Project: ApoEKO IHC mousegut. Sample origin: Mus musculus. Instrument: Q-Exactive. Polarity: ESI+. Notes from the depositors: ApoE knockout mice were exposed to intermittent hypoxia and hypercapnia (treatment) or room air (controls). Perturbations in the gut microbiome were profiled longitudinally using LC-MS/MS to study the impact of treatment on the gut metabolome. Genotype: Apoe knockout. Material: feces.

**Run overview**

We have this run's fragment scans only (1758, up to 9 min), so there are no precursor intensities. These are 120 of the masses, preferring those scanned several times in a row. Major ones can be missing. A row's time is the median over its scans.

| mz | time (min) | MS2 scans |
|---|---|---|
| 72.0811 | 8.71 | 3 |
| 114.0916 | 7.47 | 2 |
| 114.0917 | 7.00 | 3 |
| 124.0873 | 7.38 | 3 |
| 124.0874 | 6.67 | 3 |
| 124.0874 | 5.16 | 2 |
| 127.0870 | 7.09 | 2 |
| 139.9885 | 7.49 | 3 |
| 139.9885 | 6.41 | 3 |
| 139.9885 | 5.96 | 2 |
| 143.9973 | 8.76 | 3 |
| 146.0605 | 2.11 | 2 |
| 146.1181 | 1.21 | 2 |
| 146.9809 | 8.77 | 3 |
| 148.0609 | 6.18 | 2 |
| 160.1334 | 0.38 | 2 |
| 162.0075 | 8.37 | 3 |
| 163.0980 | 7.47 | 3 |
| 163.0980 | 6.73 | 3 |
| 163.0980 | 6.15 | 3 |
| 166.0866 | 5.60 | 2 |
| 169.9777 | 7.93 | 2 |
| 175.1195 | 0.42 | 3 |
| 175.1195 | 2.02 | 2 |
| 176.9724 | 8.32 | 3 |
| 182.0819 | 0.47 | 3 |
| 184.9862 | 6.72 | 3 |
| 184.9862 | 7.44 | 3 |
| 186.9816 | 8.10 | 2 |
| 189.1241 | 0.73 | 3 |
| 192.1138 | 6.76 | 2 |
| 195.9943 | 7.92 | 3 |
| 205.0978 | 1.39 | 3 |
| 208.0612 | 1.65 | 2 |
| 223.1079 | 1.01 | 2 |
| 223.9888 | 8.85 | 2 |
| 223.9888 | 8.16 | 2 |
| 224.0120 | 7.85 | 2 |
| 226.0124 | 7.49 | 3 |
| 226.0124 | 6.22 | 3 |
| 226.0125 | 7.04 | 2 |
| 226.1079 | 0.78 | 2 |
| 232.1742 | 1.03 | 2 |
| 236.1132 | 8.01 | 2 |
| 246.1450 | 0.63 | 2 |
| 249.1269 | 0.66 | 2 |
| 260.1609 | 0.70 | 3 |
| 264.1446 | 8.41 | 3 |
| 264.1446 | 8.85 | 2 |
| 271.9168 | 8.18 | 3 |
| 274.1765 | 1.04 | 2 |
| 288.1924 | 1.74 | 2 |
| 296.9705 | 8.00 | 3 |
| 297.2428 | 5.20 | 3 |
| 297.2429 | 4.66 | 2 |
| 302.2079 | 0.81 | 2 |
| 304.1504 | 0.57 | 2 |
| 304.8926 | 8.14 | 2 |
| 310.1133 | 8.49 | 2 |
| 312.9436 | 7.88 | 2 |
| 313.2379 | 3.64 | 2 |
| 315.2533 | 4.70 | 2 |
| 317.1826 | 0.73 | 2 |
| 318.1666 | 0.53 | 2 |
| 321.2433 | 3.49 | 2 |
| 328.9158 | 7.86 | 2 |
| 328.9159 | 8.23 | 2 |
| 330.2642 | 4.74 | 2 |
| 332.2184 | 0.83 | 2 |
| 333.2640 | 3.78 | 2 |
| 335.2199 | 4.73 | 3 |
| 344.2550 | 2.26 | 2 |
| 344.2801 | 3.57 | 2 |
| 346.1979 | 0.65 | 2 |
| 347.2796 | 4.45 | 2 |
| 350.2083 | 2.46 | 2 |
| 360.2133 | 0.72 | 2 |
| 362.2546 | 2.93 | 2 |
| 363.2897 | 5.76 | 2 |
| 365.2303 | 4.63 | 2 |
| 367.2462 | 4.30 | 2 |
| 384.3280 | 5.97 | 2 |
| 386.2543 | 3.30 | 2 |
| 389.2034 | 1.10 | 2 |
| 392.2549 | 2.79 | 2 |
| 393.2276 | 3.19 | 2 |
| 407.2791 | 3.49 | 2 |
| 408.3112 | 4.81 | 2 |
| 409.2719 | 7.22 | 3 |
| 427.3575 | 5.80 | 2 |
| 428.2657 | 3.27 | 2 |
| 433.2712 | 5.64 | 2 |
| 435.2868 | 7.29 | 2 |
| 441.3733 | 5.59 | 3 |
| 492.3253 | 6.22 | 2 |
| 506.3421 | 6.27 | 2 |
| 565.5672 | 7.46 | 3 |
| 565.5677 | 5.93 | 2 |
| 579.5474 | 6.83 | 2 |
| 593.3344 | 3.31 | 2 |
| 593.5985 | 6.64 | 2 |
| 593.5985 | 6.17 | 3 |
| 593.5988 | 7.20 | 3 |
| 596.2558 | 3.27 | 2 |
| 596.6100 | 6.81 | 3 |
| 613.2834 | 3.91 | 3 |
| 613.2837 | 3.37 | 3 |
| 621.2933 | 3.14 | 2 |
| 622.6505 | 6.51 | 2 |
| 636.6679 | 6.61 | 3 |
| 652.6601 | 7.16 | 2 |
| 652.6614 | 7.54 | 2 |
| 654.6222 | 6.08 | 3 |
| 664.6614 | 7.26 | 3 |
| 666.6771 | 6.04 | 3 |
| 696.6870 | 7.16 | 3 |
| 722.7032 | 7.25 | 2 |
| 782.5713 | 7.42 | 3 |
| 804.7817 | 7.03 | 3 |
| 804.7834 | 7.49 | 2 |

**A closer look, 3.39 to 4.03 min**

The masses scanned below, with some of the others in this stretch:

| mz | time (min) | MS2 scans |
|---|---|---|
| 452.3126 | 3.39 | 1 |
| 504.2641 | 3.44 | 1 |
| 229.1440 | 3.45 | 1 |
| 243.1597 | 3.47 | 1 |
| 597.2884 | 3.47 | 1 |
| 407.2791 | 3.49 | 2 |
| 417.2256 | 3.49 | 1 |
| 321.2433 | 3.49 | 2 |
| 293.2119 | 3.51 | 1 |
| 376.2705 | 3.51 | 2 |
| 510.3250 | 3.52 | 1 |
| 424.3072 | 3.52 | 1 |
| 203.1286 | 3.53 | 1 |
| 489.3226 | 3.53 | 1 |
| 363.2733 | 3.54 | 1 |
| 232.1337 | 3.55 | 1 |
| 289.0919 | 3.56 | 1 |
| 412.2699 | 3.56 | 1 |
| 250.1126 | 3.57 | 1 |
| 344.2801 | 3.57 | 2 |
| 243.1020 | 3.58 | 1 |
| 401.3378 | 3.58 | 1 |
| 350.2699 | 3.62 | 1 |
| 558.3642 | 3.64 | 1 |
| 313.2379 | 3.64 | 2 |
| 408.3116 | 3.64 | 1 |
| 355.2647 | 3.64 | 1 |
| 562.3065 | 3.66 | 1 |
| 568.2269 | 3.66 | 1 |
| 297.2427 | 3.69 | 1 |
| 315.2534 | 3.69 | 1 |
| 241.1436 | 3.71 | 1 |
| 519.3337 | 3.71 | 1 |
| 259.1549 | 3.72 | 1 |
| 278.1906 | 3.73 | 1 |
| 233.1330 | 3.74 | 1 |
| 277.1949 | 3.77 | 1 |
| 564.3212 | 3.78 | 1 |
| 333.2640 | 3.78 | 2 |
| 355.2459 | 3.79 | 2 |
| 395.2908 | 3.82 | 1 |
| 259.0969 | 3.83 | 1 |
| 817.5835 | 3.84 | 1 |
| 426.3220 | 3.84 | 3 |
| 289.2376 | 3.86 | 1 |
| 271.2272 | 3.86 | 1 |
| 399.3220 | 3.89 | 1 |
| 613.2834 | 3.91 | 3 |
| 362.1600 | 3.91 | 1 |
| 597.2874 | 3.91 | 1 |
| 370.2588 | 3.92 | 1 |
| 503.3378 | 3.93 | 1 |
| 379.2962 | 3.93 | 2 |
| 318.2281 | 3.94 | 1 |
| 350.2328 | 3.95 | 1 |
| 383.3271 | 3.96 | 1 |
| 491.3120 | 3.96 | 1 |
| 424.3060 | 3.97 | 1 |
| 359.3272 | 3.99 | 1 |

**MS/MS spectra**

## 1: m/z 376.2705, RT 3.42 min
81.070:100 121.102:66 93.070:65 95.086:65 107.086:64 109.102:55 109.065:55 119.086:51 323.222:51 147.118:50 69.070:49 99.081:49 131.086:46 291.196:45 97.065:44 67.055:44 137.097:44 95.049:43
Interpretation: Ion formula C19H38NO6+; adduct and structure open.
Peaks:
67.055 C5H7+
69.070 C5H9+
81.070 C6H9+
93.070 C7H9+
95.049 C6H7O+
95.086 C7H11+
97.065 C6H9O+
99.081 C6H11O+
107.086 C8H11+
109.065 C7H9O+
109.102 C8H13+
119.086 C9H11+
121.102 C9H13+
131.086 C10H11+
137.097 C9H13O+
147.118 C11H15+
291.196 C18H27O3+
323.222 C19H31O4+ (2 H2O + NH3 lost)

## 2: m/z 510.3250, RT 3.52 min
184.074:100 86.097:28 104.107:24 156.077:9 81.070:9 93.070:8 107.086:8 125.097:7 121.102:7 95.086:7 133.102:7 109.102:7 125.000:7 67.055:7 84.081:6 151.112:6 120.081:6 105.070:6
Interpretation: Small ions: 156.077 C6H10N3O2+, 151.112 C10H15O+, 133.102 C10H13+, 125.097 C8H13O+, 121.102 C9H13+, 120.081 C8H10N+, 109.102 C8H13+, 107.086 C8H11+, 105.070 C8H9+, 104.107 C5H14NO+, 95.086 C7H11+, 93.070 C7H9+, 86.097 C5H12N+, 84.081 C5H10N+, 81.070 C6H9+, 67.055 C5H7+. Possible markers: 104.107 (choline).

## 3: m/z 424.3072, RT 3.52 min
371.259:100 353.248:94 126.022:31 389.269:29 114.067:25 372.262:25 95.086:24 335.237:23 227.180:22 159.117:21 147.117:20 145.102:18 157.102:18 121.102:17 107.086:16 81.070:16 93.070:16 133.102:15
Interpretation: C24H42NO5+; most likely C24H38O5 as [M+NH4]+. No structure assigned.
Peaks:
81.070 C6H9+
93.070 C7H9+
95.086 C7H11+
107.086 C8H11+
121.102 C9H13+
133.102 C10H13+
145.102 C11H13+
147.117 C11H15+
157.102 C12H13+
159.117 C12H15+
227.180 C17H23+
335.237 C24H31O+
353.248 C24H33O2+
371.259 C24H35O3+ (2 H2O + NH3 lost)
389.269 C24H37O4+ (H2O + NH3 lost)

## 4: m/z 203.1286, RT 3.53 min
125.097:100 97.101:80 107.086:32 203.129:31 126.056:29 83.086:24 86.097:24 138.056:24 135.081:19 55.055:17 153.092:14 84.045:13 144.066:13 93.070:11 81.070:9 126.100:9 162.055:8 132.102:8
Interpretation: Small ions: 144.066 C6H10NO3+, 132.102 C6H14NO2+, 125.097 C8H13O+, 97.101 C7H13+, 86.097 C5H12N+, 83.086 C6H11+, 81.070 C6H9+, 55.055 C4H7+. Possible markers: 86.097 (leucine or isoleucine immonium).

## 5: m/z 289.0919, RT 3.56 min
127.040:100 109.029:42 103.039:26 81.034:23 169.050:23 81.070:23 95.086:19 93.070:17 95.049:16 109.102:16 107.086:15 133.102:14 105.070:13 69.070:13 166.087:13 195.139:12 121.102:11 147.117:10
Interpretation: Ion formula C12H17O8+; adduct and structure open.
Peaks:
69.070 C5H9+
81.034 C5H5O+
81.070 C6H9+
93.070 C7H9+
95.049 C6H7O+
95.086 C7H11+
103.039 C4H7O3+
105.070 C8H9+
107.086 C8H11+
109.029 C6H5O2+
109.102 C8H13+
121.102 C9H13+
127.040 C6H7O3+
133.102 C10H13+
169.050 C8H9O4+

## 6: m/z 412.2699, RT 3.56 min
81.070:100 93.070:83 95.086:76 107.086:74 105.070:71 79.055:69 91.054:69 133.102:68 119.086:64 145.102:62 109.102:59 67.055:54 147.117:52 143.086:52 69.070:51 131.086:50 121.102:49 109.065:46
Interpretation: Ion formula C22H38NO6+; adduct and structure open.
Peaks:
67.055 C5H7+
69.070 C5H9+
79.055 C6H7+
81.070 C6H9+
91.054 C7H7+
93.070 C7H9+
95.086 C7H11+
105.070 C8H9+
107.086 C8H11+
109.065 C7H9O+
109.102 C8H13+
119.086 C9H11+
121.102 C9H13+
131.086 C10H11+
133.102 C10H13+
143.086 C11H11+
145.102 C11H13+
147.117 C11H15+

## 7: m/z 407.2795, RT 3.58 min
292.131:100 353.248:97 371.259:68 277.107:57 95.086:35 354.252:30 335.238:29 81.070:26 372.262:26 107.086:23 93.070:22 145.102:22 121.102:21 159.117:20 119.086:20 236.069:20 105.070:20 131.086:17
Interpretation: Appears at about the same time as scan 3, and together they fit one molecule, C24H38O5, as [M+NH4]+ there and [M+H]+ here. The ion is then C24H39O5+.
Peaks:
81.070 C6H9+
93.070 C7H9+
95.086 C7H11+
105.070 C8H9+
107.086 C8H11+
119.086 C9H11+
121.102 C9H13+
131.086 C10H11+
145.102 C11H13+
159.117 C12H15+
335.238 C24H31O+
353.248 C24H33O2+ (3 H2O lost)
371.259 C24H35O3+ (2 H2O lost)

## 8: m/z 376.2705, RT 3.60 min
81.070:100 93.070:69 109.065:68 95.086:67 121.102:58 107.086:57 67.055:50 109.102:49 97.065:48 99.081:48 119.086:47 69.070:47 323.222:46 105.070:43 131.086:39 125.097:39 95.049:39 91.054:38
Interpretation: C19H38NO6+; most likely C19H34O6 as [M+NH4]+. No structure assigned.
Peaks:
67.055 C5H7+
69.070 C5H9+
81.070 C6H9+
91.054 C7H7+
93.070 C7H9+
95.049 C6H7O+
95.086 C7H11+
97.065 C6H9O+
99.081 C6H11O+
105.070 C8H9+
107.086 C8H11+
109.065 C7H9O+
109.102 C8H13+
119.086 C9H11+
121.102 C9H13+
125.097 C8H13O+
131.086 C10H11+
323.222 C19H31O4+ (2 H2O + NH3 lost)

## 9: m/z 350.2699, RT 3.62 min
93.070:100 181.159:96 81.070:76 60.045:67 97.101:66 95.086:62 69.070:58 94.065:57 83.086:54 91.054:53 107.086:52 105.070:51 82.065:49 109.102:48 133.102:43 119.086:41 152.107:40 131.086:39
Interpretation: Ion formula C21H36NO3+; adduct and structure open.
Peaks:
60.045 C2H6NO+
69.070 C5H9+
81.070 C6H9+
82.065 C5H8N+
83.086 C6H11+
91.054 C7H7+
93.070 C7H9+
94.065 C6H8N+
95.086 C7H11+
97.101 C7H13+
105.070 C8H9+
107.086 C8H11+
109.102 C8H13+
119.086 C9H11+
131.086 C10H11+
133.102 C10H13+
152.107 C9H14NO+
181.159 C12H21O+

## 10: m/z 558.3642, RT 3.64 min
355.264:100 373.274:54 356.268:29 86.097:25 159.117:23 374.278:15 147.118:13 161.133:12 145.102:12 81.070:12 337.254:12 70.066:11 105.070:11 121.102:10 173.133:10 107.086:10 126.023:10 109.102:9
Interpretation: Ion formula C29H52NO9+; adduct and structure open.

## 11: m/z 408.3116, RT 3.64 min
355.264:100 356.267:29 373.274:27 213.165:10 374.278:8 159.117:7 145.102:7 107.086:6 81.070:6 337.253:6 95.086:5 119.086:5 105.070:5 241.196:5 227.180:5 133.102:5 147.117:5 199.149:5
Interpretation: [M+NH4]+ of C24H38O4; a weak lead is 7alpha-hydroxy-3-oxo-5beta-cholan-24-oate, CC(CCC(=O)O)C1CCC2C3C(O)CC4CC(=O)CCC4(C)C3CCC12C or something close to it.
Peaks:
81.070 C6H9+
95.086 C7H11+
105.070 C8H9+
107.086 C8H11+
119.086 C9H11+
133.102 C10H13+
145.102 C11H13+
147.117 C11H15+
159.117 C12H15+
199.149 C15H19+
213.165 C16H21+
337.253 C24H33O+
355.264 C24H35O2+ (2 H2O + NH3 lost)
373.274 C24H37O3+ (H2O + NH3 lost)

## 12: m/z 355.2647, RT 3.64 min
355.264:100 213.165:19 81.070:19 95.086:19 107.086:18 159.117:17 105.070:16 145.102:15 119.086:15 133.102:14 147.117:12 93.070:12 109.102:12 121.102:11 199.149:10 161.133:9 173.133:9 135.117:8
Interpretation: Appears at about the same time as scan 11, and together they fit one molecule, C24H38O4, as [M+NH4]+ there and [M+H-2H2O]+ here. So this ion is probably C24H35O2+.
Peaks:
81.070 C6H9+
93.070 C7H9+
95.086 C7H11+
105.070 C8H9+
107.086 C8H11+
109.102 C8H13+
119.086 C9H11+
121.102 C9H13+
133.102 C10H13+
135.117 C10H15+
145.102 C11H13+
147.117 C11H15+
159.117 C12H15+
161.133 C12H17+
173.133 C13H17+
199.149 C15H19+
213.165 C16H21+
355.264 precursor

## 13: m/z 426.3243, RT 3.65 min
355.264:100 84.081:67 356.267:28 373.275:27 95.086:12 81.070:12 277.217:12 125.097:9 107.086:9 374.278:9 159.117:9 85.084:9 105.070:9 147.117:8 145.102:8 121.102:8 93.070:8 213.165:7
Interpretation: Ion formula C24H44NO5+; adduct and structure open.
Peaks:
81.070 C6H9+
93.070 C7H9+
95.086 C7H11+
105.070 C8H9+
107.086 C8H11+
121.102 C9H13+
125.097 C8H13O+
145.102 C11H13+
147.117 C11H15+
159.117 C12H15+
213.165 C16H21+
277.217 C18H29O2+
355.264 C24H35O2+
373.275 C24H37O3+ (2 H2O + NH3 lost)

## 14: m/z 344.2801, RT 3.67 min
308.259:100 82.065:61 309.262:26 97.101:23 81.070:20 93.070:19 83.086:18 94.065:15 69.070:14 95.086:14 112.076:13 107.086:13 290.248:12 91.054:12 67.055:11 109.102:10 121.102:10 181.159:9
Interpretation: Ion formula C19H38NO4+; adduct and structure open.
Peaks:
67.055 C5H7+
69.070 C5H9+
81.070 C6H9+
82.065 C5H8N+
83.086 C6H11+
91.054 C7H7+
93.070 C7H9+
94.065 C6H8N+
95.086 C7H11+
97.101 C7H13+
107.086 C8H11+
109.102 C8H13+
112.076 C6H10NO+
121.102 C9H13+
181.159 C12H21O+
290.248 C19H32NO+ (3 H2O lost)
308.259 C19H34NO2+ (2 H2O lost)

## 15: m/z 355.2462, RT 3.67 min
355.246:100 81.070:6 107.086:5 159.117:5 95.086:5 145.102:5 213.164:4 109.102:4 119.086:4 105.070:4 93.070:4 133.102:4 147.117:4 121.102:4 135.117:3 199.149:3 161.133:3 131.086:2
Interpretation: C18H36NaO5+; most likely C18H36O5 as [M+Na]+. No structure assigned. Class: Fatty Acyls. Another ion of the same compound would help confirm this.
Peaks:
81.070 C6H9+
93.070 C7H9+
95.086 C7H11+
105.070 C8H9+
107.086 C8H11+
109.102 C8H13+
119.086 C9H11+
121.102 C9H13+
131.086 C10H11+
133.102 C10H13+
135.117 C10H15+
145.102 C11H13+
147.117 C11H15+
159.117 C12H15+
161.133 C12H17+
199.149 C15H19+
213.164 C16H21+
355.246 precursor

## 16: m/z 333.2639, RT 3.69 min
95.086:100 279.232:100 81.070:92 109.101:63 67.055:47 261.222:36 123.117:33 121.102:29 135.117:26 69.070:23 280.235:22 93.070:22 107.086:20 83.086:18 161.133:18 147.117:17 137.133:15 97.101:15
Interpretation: Elutes with scan 15, and the two masses fit one molecule, C18H36O5, as [M+Na]+ there and [M+H]+ here. The ion is then C18H37O5+.
Peaks:
67.055 C5H7+
69.070 C5H9+
81.070 C6H9+
83.086 C6H11+
93.070 C7H9+
95.086 C7H11+
97.101 C7H13+
107.086 C8H11+
109.101 C8H13+
121.102 C9H13+
123.117 C9H15+
135.117 C10H15+
137.133 C10H17+
147.117 C11H15+
161.133 C12H17+
261.222 C18H29O+
279.232 C18H31O2+ (3 H2O lost)

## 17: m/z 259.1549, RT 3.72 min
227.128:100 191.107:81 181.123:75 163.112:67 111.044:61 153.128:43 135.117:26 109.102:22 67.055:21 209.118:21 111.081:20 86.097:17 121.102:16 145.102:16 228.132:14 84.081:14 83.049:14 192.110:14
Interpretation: Formula C13H22O5 ([M+H]+), rings plus double bonds: 3. No structure assigned.
Peaks:
67.055 C5H7+
83.049 C5H7O+
109.102 C8H13+
111.044 C6H7O2+
111.081 C7H11O+
121.102 C9H13+
135.117 C10H15+
145.102 C11H13+
153.128 C10H17O+
163.112 C11H15O+
181.123 C11H17O2+ (C2H6O3 lost)
191.107 C12H15O2+
209.118 C12H17O3+
227.128 C12H19O4+ (CH4O lost)

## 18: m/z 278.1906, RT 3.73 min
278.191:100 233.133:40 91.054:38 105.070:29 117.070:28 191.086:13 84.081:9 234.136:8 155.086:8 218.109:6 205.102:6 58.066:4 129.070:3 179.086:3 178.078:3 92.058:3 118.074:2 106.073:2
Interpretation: [M+H]+, C20H23N, CN(C)CCC=C1c2ccccc2CCc2ccccc21, Amitriptyline [level 2] Isomers are not excluded.
Peaks:
58.066 C3H8N+ dimethyliminium
84.081 C5H10N+
91.054 C7H7+ benzyl/tropylium
105.070 C8H9+
117.070 C9H9+
129.070 C10H9+
155.086 C12H11+
179.086 C14H11+ (C6H13N lost)
191.086 C15H11+ (C5H13N lost)
205.102 C16H13+ (piece *C=C1c2ccccc2CCc2ccccc21)
218.109 C17H14+•
233.133 C18H17+ (C2H7N lost)
278.191 precursor

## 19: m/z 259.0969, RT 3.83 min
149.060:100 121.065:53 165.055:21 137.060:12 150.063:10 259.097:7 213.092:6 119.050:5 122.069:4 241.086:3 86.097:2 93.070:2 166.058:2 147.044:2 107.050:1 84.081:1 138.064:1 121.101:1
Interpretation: Ion formula C15H15O4+; adduct and structure open.
Peaks:
119.050 C8H7O+
121.065 C8H9O+
137.060 C8H9O2+
149.060 C9H9O2+
165.055 C9H9O3+ (C6H6O lost)
213.092 C14H13O2+ (CH2O2 lost)
259.097 precursor

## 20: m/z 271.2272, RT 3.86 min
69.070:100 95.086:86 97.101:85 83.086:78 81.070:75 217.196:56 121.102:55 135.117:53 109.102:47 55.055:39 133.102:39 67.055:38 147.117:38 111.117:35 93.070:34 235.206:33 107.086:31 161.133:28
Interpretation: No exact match. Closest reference: FA 16:1 ([M+H]+ 255.2319), shifted by +15.9949 (+O). Likely C16H30O3, observed as [M+H]+. Probably an extra oxygen (hydroxylated or oxidized form); the site is not known. The link is tentative.
Peaks:
55.055 C4H7+
67.055 C5H7+
69.070 C5H9+
81.070 C6H9+
83.086 C6H11+
93.070 C7H9+
95.086 C7H11+
97.101 C7H13+
107.086 C8H11+
109.102 C8H13+
111.117 C8H15+
121.102 C9H13+
135.117 C10H15+
235.206 C16H27O+ (2 H2O lost)

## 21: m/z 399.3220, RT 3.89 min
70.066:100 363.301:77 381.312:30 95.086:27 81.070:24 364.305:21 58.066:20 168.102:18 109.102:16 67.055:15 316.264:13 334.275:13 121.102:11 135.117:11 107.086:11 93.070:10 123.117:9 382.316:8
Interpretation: C22H43N2O4+; most likely C22H42N2O4 as [M+H]+. No structure assigned.
Peaks:
58.066 C3H8N+
67.055 C5H7+
70.066 C4H8N+
81.070 C6H9+
93.070 C7H9+
95.086 C7H11+
107.086 C8H11+
109.102 C8H13+
121.102 C9H13+
123.117 C9H15+
135.117 C10H15+
168.102 C9H14NO2+
316.264 C21H34NO+
334.275 C21H36NO2+
363.301 C22H39N2O2+ (2 H2O lost)
381.312 C22H41N2O3+ (H2O lost)

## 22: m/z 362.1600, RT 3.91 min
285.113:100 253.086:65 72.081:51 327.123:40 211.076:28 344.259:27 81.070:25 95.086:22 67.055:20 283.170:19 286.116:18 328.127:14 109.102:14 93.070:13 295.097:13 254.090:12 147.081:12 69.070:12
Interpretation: Ion formula C19H24NO6+; adduct and structure open.
Peaks:
67.055 C5H7+
69.070 C5H9+
81.070 C6H9+
93.070 C7H9+
95.086 C7H11+
109.102 C8H13+
147.081 C10H11O+
211.076 C14H11O2+
253.086 C16H13O3+
285.113 C17H17O4+ (C2H7NO2 lost)
295.097 C18H15O4+
327.123 C19H19O5+ (H2O + NH3 lost)

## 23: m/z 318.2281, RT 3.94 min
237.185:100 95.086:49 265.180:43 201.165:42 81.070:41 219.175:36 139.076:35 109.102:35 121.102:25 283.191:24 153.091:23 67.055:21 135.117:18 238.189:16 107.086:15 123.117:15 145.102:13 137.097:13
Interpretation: Ion formula C16H32NO5+; adduct and structure open.
Peaks:
67.055 C5H7+
81.070 C6H9+
95.086 C7H11+
107.086 C8H11+
109.102 C8H13+
121.102 C9H13+
123.117 C9H15+
135.117 C10H15+
137.097 C9H13O+
139.076 C8H11O2+
145.102 C11H13+
153.091 C9H13O2+
201.165 C15H21+
219.175 C15H23O+
237.185 C15H25O2+
265.180 C16H25O3+ (2 H2O + NH3 lost)
283.191 C16H27O4+ (H2O + NH3 lost)

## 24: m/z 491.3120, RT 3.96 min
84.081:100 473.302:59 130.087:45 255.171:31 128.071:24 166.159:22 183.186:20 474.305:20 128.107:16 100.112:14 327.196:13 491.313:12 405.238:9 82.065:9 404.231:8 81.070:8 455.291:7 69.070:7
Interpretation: Ion formula probably C27H43N2O6+.
Peaks:
69.070 C5H9+
81.070 C6H9+
82.065 C5H8N+
84.081 C5H10N+
100.112 C6H14N+
128.071 C6H10NO2+
128.107 C7H14NO+
130.087 C6H12NO2+
166.159 C11H20N+
183.186 C11H23N2+
255.171 C13H23N2O3+
327.196 C21H27O3+
405.238 C22H33N2O5+ (C5H10O lost)
455.291 C27H39N2O4+ (2 H2O lost)
473.302 C27H41N2O5+ (H2O lost)
491.313 precursor

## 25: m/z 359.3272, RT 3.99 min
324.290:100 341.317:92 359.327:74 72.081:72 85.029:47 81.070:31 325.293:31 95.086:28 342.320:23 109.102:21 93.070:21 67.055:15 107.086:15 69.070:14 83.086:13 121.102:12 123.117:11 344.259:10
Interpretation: C20H43N2O3+; most likely C20H42N2O3 as [M+H]+. No structure assigned.
Candidates for C20H42N2O3 [M+H]+, with the chance of each:
0.09 NCCCCNC(=O)CCCCCCCCC(O)CCCCCCO (in silico)
0.07 NCCCCNC(=O)CCCCCCCC(O)CCCCCCCO (in silico)
0.84 something else
Peaks:
67.055 C5H7+
69.070 C5H9+
72.081 C4H10N+
81.070 C6H9+
83.086 C6H11+
85.029 C4H5O2+
93.070 C7H9+
95.086 C7H11+
107.086 C8H11+
109.102 C8H13+
121.102 C9H13+
123.117 C9H15+
324.290 C20H38NO2+ (H2O + NH3 lost)
341.317 C20H41N2O2+ (H2O lost)
359.327 precursor

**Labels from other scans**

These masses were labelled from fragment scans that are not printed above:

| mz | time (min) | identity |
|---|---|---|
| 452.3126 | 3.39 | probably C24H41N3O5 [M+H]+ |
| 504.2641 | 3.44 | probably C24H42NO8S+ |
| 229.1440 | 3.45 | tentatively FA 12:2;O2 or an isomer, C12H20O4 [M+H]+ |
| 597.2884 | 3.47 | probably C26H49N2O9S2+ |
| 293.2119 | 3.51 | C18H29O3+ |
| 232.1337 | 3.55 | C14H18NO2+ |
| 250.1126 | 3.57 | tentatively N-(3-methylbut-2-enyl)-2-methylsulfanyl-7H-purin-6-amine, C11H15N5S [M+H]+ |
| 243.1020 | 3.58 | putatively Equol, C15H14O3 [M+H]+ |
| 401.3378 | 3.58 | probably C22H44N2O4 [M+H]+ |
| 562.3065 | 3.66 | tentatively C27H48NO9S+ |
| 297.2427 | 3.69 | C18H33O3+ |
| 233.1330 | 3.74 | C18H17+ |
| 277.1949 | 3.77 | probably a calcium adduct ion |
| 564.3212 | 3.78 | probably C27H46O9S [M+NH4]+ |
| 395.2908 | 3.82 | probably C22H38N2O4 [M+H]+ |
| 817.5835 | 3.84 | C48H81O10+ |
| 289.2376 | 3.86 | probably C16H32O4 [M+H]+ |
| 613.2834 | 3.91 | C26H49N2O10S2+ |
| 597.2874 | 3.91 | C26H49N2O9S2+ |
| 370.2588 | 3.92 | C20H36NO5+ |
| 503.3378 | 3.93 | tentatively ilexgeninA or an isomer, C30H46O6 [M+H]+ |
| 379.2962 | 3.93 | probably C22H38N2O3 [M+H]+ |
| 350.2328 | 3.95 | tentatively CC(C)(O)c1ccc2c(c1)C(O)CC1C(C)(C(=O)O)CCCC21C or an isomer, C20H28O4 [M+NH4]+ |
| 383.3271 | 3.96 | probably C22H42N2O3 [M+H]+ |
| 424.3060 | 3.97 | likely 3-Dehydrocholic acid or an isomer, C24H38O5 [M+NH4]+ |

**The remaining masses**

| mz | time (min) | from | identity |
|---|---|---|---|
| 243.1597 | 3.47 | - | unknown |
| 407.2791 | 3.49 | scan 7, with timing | probably [M+H]+ of the molecule that gives 424.3072 (C24H38O5) |
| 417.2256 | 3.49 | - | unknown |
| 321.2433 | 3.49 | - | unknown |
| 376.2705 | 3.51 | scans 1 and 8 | probably C19H34O6 [M+NH4]+ |
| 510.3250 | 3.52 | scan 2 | unknown |
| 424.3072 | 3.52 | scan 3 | probably C24H38O5 [M+NH4]+ |
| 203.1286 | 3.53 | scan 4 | unknown |
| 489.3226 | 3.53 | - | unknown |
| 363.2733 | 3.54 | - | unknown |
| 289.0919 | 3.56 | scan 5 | C12H17O8+ |
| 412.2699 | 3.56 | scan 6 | C22H38NO6+ |
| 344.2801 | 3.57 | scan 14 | C19H38NO4+ |
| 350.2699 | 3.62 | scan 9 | C21H36NO3+ |
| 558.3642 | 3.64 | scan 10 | probably C29H52NO9+ |
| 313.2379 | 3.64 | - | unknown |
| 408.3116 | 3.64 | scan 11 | tentatively 7alpha-hydroxy-3-oxo-5beta-cholan-24-oate or an isomer, C24H38O4 [M+NH4]+ |
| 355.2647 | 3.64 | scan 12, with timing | probably [M+H-2H2O]+ of the molecule that gives 408.3116 (tentatively 7alpha-hydroxy-3-oxo-5beta-cholan-24-oate or an isomer) |
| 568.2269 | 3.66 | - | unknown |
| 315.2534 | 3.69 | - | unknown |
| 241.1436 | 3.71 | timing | probably [M+H-H2O]+ of the molecule that gives 259.1549 (C13H22O5) |
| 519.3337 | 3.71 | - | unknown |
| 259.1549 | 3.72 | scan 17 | probably C13H22O5 [M+H]+ |
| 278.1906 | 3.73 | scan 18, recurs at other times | putatively Amitriptyline, C20H23N [M+H]+ (perhaps background, or a peak's tail) |
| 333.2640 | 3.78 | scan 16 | probably C18H36O5 [M+H]+ |
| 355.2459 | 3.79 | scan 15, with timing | probably [M+Na]+ of the molecule that gives 333.2640 (C18H36O5) |
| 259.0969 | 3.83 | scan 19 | C15H15O4+ |
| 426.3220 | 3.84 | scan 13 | C24H44NO5+ |
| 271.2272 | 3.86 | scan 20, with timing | probably [M+H-H2O]+ of the molecule that gives 289.2376 (C16H32O4) |
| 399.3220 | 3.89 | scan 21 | probably C22H42N2O4 [M+H]+ |
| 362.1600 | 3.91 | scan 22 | C19H24NO6+ |
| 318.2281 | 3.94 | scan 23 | C16H32NO5+ |
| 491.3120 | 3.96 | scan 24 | tentatively C27H43N2O6+ |
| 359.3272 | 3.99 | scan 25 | probably C20H42N2O3 [M+H]+ |

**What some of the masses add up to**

- At 3.52 min, 2 masses probably come from one molecule, C24H38O5: 424.3072 [M+NH4]+ and 407.2791 [M+H]+.
- At 3.64 min, 2 masses probably come from one molecule, tentatively 7alpha-hydroxy-3-oxo-5beta-cholan-24-oate or an isomer (C24H38O4): 408.3116 [M+NH4]+ and 355.2647 [M+H-2H2O]+.
- At 3.72 min, 2 masses probably come from one molecule, C13H22O5: 259.1549 [M+H]+ and 241.1436 [M+H-H2O]+.
- At 3.78 min, 2 masses probably come from one molecule, C18H36O5: 333.2640 [M+H]+ and 355.2459 [M+Na]+.
- At 3.86 min, 2 masses probably come from one molecule, C16H32O4: 289.2376 [M+H]+ and 271.2272 [M+H-H2O]+.